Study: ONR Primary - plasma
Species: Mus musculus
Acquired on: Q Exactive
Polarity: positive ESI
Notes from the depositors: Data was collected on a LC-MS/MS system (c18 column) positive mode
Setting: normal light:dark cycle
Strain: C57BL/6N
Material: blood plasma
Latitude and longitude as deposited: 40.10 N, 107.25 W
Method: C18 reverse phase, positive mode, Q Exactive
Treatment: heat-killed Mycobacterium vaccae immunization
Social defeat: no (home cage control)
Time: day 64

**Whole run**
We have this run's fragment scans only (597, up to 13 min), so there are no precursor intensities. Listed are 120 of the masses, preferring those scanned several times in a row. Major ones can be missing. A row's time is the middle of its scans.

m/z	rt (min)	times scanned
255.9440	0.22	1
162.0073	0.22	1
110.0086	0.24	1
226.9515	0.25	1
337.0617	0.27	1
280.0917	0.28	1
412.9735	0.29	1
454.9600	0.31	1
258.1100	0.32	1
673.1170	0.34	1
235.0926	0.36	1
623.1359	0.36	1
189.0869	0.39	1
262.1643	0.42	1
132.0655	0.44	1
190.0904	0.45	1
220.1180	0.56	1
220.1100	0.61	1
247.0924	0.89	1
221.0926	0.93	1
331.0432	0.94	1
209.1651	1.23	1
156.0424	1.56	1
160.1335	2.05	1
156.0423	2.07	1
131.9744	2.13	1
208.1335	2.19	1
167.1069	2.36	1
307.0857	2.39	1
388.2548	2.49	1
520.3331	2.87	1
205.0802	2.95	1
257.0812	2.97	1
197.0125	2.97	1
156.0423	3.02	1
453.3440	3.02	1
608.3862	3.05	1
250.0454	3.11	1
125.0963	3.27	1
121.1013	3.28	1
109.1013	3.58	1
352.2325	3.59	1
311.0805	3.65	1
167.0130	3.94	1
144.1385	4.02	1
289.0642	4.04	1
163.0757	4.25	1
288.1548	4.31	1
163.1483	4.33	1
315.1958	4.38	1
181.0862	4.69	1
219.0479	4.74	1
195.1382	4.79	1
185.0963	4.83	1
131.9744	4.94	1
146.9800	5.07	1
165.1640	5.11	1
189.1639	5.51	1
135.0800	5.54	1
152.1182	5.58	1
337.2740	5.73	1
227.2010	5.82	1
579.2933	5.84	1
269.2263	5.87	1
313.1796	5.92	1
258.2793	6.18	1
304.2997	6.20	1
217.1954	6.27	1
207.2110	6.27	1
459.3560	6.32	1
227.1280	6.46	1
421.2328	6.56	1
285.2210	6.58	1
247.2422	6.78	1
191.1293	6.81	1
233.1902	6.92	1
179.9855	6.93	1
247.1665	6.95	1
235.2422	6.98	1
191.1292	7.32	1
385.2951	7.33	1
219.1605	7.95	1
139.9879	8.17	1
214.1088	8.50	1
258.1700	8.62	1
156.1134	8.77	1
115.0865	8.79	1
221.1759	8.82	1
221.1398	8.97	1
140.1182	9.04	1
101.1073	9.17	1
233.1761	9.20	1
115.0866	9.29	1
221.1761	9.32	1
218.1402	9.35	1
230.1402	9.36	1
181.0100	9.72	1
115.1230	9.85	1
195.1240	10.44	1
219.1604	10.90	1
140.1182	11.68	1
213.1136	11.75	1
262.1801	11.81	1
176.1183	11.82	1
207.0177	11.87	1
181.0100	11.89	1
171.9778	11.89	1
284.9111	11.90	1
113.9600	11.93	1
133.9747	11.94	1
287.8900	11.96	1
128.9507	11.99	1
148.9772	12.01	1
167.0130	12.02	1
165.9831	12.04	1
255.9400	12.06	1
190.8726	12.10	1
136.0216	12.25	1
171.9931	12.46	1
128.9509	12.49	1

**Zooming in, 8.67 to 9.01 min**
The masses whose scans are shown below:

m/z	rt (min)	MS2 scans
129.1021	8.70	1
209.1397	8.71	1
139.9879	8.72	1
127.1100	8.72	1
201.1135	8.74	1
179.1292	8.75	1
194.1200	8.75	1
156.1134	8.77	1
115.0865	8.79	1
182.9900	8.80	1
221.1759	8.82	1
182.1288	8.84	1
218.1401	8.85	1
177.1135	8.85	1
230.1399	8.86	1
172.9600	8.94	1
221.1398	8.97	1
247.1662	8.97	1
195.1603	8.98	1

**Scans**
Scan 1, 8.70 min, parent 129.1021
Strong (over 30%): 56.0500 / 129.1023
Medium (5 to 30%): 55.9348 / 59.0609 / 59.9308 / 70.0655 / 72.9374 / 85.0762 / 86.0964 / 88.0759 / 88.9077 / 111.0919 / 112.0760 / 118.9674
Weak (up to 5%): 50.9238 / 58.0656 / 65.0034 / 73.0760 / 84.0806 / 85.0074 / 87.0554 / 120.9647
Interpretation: Likely formula C6H12N2O ([M+H]+, ion C6H13N2O+). (p = 0.90).
Peak assignments: m/z 56.0500 C3H6N+ loss of C3H7NO; m/z 58.0656 C3H8N+ loss of C3H5NO; m/z 59.0609 C2H7N2+ loss of C4H6O; m/z 70.0655 C4H8N+ loss of C2H5NO; m/z 73.0760 C3H9N2+ loss of C3H4O; m/z 84.0806 C5H10N+ loss of CH3NO; m/z 85.0762 C4H9N2+ loss of C2H4O; m/z 86.0964 C5H12N+ loss of HNCO; m/z 87.0554 C3H7N2O+ loss of C3H6; m/z 88.0759 C4H10NO+ loss of C2H3N; m/z 111.0919 C6H11N2+ loss of H2O; m/z 112.0760 C6H10NO+ loss of NH3; m/z 129.1023 precursor

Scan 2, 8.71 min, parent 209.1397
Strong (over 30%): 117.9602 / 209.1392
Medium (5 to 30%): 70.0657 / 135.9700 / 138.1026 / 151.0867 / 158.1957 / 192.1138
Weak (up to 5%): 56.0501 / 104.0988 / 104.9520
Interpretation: Ion formula C10H17N4O+; adduct and structure open. This ion alone may not settle the call.

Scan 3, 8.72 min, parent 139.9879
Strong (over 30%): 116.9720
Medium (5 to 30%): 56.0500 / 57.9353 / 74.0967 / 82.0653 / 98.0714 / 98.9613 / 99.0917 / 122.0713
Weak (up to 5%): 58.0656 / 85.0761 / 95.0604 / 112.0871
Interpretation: Probably not a sample metabolite as such: nickel adduct ion, NiC4H6N2+. (p = 0.60)

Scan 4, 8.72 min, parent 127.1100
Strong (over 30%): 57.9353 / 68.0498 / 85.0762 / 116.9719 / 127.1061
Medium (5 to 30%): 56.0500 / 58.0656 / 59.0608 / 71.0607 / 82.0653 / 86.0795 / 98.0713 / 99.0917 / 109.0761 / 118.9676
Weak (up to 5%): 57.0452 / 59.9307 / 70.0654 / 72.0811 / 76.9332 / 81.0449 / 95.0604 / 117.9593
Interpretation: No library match. No formula scored well. Fragments with one fitting formula: 99.0917 C5H11N2+, 98.0713 C4H8N3+, 85.0762 C4H9N2+, 82.0653 C5H8N+, 71.0607 C3H7N2+, 68.0498 C4H6N+, 59.0608 C2H7N2+, 58.0656 C3H8N+, 56.0500 C3H6N+.

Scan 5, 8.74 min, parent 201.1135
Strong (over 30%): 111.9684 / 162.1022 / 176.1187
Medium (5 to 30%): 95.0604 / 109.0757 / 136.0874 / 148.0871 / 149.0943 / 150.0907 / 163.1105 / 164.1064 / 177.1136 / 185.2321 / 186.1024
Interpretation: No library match. No formula scored well. Fragments with one fitting formula: 148.0871 C8H10N3+, 109.0757 C6H9N2+, 95.0604 C5H7N2+.

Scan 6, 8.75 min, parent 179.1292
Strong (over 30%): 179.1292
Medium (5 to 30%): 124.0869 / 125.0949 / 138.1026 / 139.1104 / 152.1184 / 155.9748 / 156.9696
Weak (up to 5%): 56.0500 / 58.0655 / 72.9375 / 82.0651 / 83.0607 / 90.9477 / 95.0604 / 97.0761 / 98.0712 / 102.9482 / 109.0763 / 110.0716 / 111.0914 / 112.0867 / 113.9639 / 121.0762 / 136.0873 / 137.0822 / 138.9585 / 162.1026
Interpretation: Ion formula C9H15N4+; adduct and structure open. (p = 0.98).
Peak assignments: m/z 56.0500 C3H6N+; m/z 58.0655 C3H8N+; m/z 82.0651 C5H8N+ loss of C4H7N3; m/z 83.0607 C4H7N2+ loss of C5H8N2; m/z 95.0604 C5H7N2+ loss of C4H8N2; m/z 97.0761 C5H9N2+ loss of C4H6N2; m/z 98.0712 C4H8N3+ loss of C5H7N; m/z 109.0763 C6H9N2+ loss of C3H6N2; m/z 110.0716 C5H8N3+ loss of C4H7N; m/z 111.0914 C6H11N2+ loss of C3H4N2; m/z 112.0867 C5H10N3+ loss of C4H5N; m/z 121.0762 C7H9N2+ loss of C2H6N2; m/z 124.0869 C6H10N3+ loss of C3H5N; m/z 136.0873 C7H10N3+ loss of C2H5N; m/z 137.0822 C6H9N4+ loss of C3H6; m/z 138.1026 C7H12N3+ loss of C2H3N; m/z 152.1184 C8H14N3+ loss of HCN; m/z 162.1026 C9H12N3+ loss of NH3; m/z 179.1292 precursor

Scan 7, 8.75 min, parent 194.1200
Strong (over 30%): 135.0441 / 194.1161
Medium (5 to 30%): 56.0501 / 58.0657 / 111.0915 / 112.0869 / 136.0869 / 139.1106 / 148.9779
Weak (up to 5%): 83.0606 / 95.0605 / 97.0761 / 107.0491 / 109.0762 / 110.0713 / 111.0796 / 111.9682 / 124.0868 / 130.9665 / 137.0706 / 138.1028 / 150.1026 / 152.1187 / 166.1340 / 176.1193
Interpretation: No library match. No formula scored well. Fragments with one fitting formula: 58.0657 C3H8N+, 56.0501 C3H6N+.

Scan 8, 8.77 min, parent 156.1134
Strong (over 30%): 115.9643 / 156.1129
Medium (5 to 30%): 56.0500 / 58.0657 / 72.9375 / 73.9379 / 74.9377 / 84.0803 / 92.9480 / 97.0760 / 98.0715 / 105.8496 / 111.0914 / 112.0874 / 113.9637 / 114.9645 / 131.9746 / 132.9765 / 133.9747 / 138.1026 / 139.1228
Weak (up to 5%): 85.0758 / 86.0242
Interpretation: Ion formula C7H14N3O+; adduct and structure open. This ion alone may not settle the call.

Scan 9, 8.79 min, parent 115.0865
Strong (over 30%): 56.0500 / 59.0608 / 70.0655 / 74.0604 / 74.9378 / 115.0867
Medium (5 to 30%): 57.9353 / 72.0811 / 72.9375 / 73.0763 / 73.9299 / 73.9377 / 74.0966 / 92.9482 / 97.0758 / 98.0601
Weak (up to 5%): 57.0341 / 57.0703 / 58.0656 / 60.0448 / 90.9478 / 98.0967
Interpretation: Ion formula C5H11N2O+; adduct and structure open. (p = 1.00).
Peak assignments: m/z 56.0500 C3H6N+ loss of C2H5NO; m/z 57.0341 C3H5O+ loss of C2H6N2; m/z 57.0703 C4H9+ loss of CH2N2O; m/z 58.0656 C3H8N+ loss of C2H3NO; m/z 59.0608 C2H7N2+ loss of C3H4O; m/z 60.0448 C2H6NO+ loss of C3H5N; m/z 70.0655 C4H8N+ loss of CH3NO; m/z 72.0811 C4H10N+ loss of HNCO; m/z 73.0763 C3H9N2+ loss of C2H2O; m/z 74.0604 C3H8NO+ loss of C2H3N; m/z 97.0758 C5H9N2+ loss of H2O; m/z 98.0601 C5H8NO+ loss of NH3; m/z 115.0867 precursor

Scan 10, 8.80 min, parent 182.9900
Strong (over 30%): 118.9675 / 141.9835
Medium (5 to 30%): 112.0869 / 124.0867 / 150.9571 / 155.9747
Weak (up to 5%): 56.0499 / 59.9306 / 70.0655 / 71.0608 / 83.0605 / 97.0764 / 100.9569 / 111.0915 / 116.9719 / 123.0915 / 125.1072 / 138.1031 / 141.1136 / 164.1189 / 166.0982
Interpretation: Reads as inorganic or metal-containing ion. (p = 0.80)

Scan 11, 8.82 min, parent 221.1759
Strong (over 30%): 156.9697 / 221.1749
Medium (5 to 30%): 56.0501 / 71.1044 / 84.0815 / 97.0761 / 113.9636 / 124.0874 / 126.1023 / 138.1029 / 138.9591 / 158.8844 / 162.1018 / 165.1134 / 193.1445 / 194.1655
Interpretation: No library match. No formula scored well. Precursor loses C2H4 to 193.1445. Fragments with one fitting formula: 165.1134 C8H13N4+, 138.1029 C7H12N3+, 126.1023 C6H12N3+, 97.0761 C5H9N2+, 84.0815 C5H10N+, 56.0501 C3H6N+.

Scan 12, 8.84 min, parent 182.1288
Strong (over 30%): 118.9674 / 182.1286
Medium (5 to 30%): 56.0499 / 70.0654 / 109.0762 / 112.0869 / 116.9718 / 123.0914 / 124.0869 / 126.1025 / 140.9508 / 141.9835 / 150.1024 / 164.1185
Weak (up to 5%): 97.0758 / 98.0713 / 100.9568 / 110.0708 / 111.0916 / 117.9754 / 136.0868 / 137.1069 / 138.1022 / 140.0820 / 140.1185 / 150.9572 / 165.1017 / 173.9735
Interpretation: Ion formula probably C9H16N3O+. This spectrum alone may not be enough to confirm it.

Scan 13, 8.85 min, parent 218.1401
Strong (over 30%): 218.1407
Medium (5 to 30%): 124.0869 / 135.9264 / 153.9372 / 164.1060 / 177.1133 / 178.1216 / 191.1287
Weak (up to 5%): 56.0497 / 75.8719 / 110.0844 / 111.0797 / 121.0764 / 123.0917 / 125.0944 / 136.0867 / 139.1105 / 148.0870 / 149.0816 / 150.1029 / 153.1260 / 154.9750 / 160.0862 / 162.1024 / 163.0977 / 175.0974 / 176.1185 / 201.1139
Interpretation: Ion formula probably C11H16N5+. (p = 0.73).
Peak assignments: m/z 56.0497 C3H6N+; m/z 121.0764 C7H9N2+ loss of C4H7N3; m/z 123.0917 C7H11N2+ loss of C4H5N3; m/z 124.0869 C6H10N3+ loss of C5H6N2; m/z 136.0867 C7H10N3+ loss of C4H6N2; m/z 148.0870 C8H10N3+ loss of C3H6N2; m/z 149.0816 C7H9N4+ loss of C4H7N; m/z 150.1029 C8H12N3+ loss of C3H4N2; m/z 160.0862 C9H10N3+ loss of C2H6N2; m/z 162.1024 C9H12N3+ loss of C2H4N2; m/z 163.0977 C8H11N4+ loss of C3H5N; m/z 164.1060 C8H12N4+•; m/z 175.0974 C9H11N4+ loss of C2H5N; m/z 176.1185 C10H14N3+ loss of CH2N2; m/z 178.1216 C9H14N4+•; m/z 191.1287 C10H15N4+ loss of HCN; m/z 201.1139 C11H13N4+ loss of NH3; m/z 218.1407 precursor

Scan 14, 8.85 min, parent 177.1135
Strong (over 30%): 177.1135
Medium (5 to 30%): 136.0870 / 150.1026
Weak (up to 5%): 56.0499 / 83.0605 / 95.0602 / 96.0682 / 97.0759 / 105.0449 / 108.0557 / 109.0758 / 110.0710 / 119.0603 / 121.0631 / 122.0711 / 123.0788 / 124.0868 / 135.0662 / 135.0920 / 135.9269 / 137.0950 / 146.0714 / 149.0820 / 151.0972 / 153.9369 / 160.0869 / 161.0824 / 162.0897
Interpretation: Ion formula C9H13N4+; adduct and structure open. (p = 1.00).
Peak assignments: m/z 56.0499 C3H6N+; m/z 83.0605 C4H7N2+ loss of C5H6N2; m/z 95.0602 C5H7N2+ loss of C4H6N2; m/z 97.0759 C5H9N2+ loss of C4H4N2; m/z 105.0449 C6H5N2+ loss of C3H8N2; m/z 108.0557 C5H6N3+ loss of C4H7N; m/z 109.0758 C6H9N2+ loss of C3H4N2; m/z 110.0710 C5H8N3+ loss of C4H5N; m/z 119.0603 C7H7N2+ loss of C2H6N2; m/z 122.0711 C6H8N3+ loss of C3H5N; m/z 124.0868 C6H10N3+ loss of C3H3N; m/z 135.0662 C6H7N4+ loss of C3H6; m/z 135.0920 C8H11N2+ loss of CH2N2; m/z 136.0870 C7H10N3+ loss of C2H3N; m/z 137.0950 C7H11N3+•; m/z 146.0714 C8H8N3+ loss of CH5N; m/z 149.0820 C7H9N4+ loss of C2H4; m/z 150.1026 C8H12N3+ loss of HCN; m/z 151.0972 C7H11N4+ loss of C2H2; m/z 160.0869 C9H10N3+ loss of NH3; m/z 161.0824 C8H9N4+ loss of CH4; m/z 177.1135 precursor

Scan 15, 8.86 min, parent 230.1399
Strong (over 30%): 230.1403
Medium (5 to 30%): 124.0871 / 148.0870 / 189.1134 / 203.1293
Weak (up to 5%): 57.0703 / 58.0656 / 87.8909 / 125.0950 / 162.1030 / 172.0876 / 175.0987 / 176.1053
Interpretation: Ion formula probably C12H16N5+. (p = 0.88).
Peak assignments: m/z 57.0703 C4H9+; m/z 58.0656 C3H8N+; m/z 124.0871 C6H10N3+; m/z 148.0870 C8H10N3+ loss of C4H6N2; m/z 162.1030 C9H12N3+ loss of C3H4N2; m/z 172.0876 C10H10N3+ loss of C2H6N2; m/z 175.0987 C9H11N4+ loss of C3H5N; m/z 176.1053 C9H12N4+•; m/z 189.1134 C10H13N4+ loss of C2H3N; m/z 203.1293 C11H15N4+ loss of HCN; m/z 230.1403 precursor

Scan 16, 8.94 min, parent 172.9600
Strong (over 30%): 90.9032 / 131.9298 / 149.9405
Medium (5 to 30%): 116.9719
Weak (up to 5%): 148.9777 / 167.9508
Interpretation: Reads as inorganic or metal-containing ion. (p = 0.80)

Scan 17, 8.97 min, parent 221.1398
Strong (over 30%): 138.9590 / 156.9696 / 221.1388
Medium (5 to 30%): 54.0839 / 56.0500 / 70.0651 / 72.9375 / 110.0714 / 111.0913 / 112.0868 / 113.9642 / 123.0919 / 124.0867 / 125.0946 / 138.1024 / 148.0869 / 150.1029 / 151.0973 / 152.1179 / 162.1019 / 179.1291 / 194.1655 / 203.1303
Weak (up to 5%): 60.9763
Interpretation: Reads as inorganic or metal-containing ion. This scan alone may not settle the call. (p = 0.78)

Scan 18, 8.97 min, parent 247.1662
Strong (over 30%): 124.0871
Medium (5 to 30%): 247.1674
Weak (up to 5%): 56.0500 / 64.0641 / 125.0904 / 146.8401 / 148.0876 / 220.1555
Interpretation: Ion formula probably C12H19N6+. (p = 0.74).
Peak assignments: m/z 124.0871 C6H10N3+; m/z 148.0876 C8H10N3+ loss of C4H9N3; m/z 220.1555 C11H18N5+ loss of HCN; m/z 247.1674 precursor

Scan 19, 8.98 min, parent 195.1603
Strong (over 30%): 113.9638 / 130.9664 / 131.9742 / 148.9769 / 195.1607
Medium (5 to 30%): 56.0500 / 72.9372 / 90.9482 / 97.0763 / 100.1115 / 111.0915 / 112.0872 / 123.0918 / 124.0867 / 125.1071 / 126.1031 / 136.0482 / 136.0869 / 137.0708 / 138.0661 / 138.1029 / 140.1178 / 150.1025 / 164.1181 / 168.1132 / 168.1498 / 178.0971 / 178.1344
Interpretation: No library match. No formula scored well. Precursor loses C2H7N to 150.1025, C3H9N to 136.0869. Fragments with one fitting formula: 168.1498 C9H18N3+, 164.1181 C9H14N3+, 150.1025 C8H12N3+, 140.1178 C7H14N3+, 138.1029 C7H12N3+, 136.0869 C7H10N3+, 125.1071 C7H13N2+, 124.0867 C6H10N3+, 123.0918 C7H11N2+, 112.0872 C5H10N3+, 111.0915 C6H11N2+, 100.1115 C6H14N+, 97.0763 C5H9N2+, 56.0500 C3H6N+.

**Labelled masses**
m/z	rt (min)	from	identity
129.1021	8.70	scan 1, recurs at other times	probably C6H12N2O [M+H]+ (perhaps background, or a peak's tail)
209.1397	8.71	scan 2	probably C10H17N4O+
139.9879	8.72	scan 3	probably a nickel adduct ion
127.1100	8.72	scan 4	unlabelled
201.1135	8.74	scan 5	unlabelled
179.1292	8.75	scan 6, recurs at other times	C9H15N4+ (perhaps background, or a peak's tail)
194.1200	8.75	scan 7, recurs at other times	unlabelled (perhaps background, or a peak's tail)
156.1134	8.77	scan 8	probably C7H14N3O+
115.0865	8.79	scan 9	C5H11N2O+
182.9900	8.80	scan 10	probably an inorganic or metal-containing ion
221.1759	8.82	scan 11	unlabelled
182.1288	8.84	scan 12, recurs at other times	tentatively C9H16N3O+ (perhaps background, or a peak's tail)
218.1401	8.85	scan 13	tentatively C11H16N5+
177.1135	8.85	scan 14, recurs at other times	C9H13N4+ (perhaps background, or a peak's tail)
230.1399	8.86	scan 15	tentatively C12H16N5+
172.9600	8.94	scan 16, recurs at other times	probably an inorganic or metal-containing ion (perhaps background, or a peak's tail)
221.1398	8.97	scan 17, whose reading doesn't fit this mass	unlabelled
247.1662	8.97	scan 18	tentatively C12H19N6+
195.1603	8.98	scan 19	unlabelled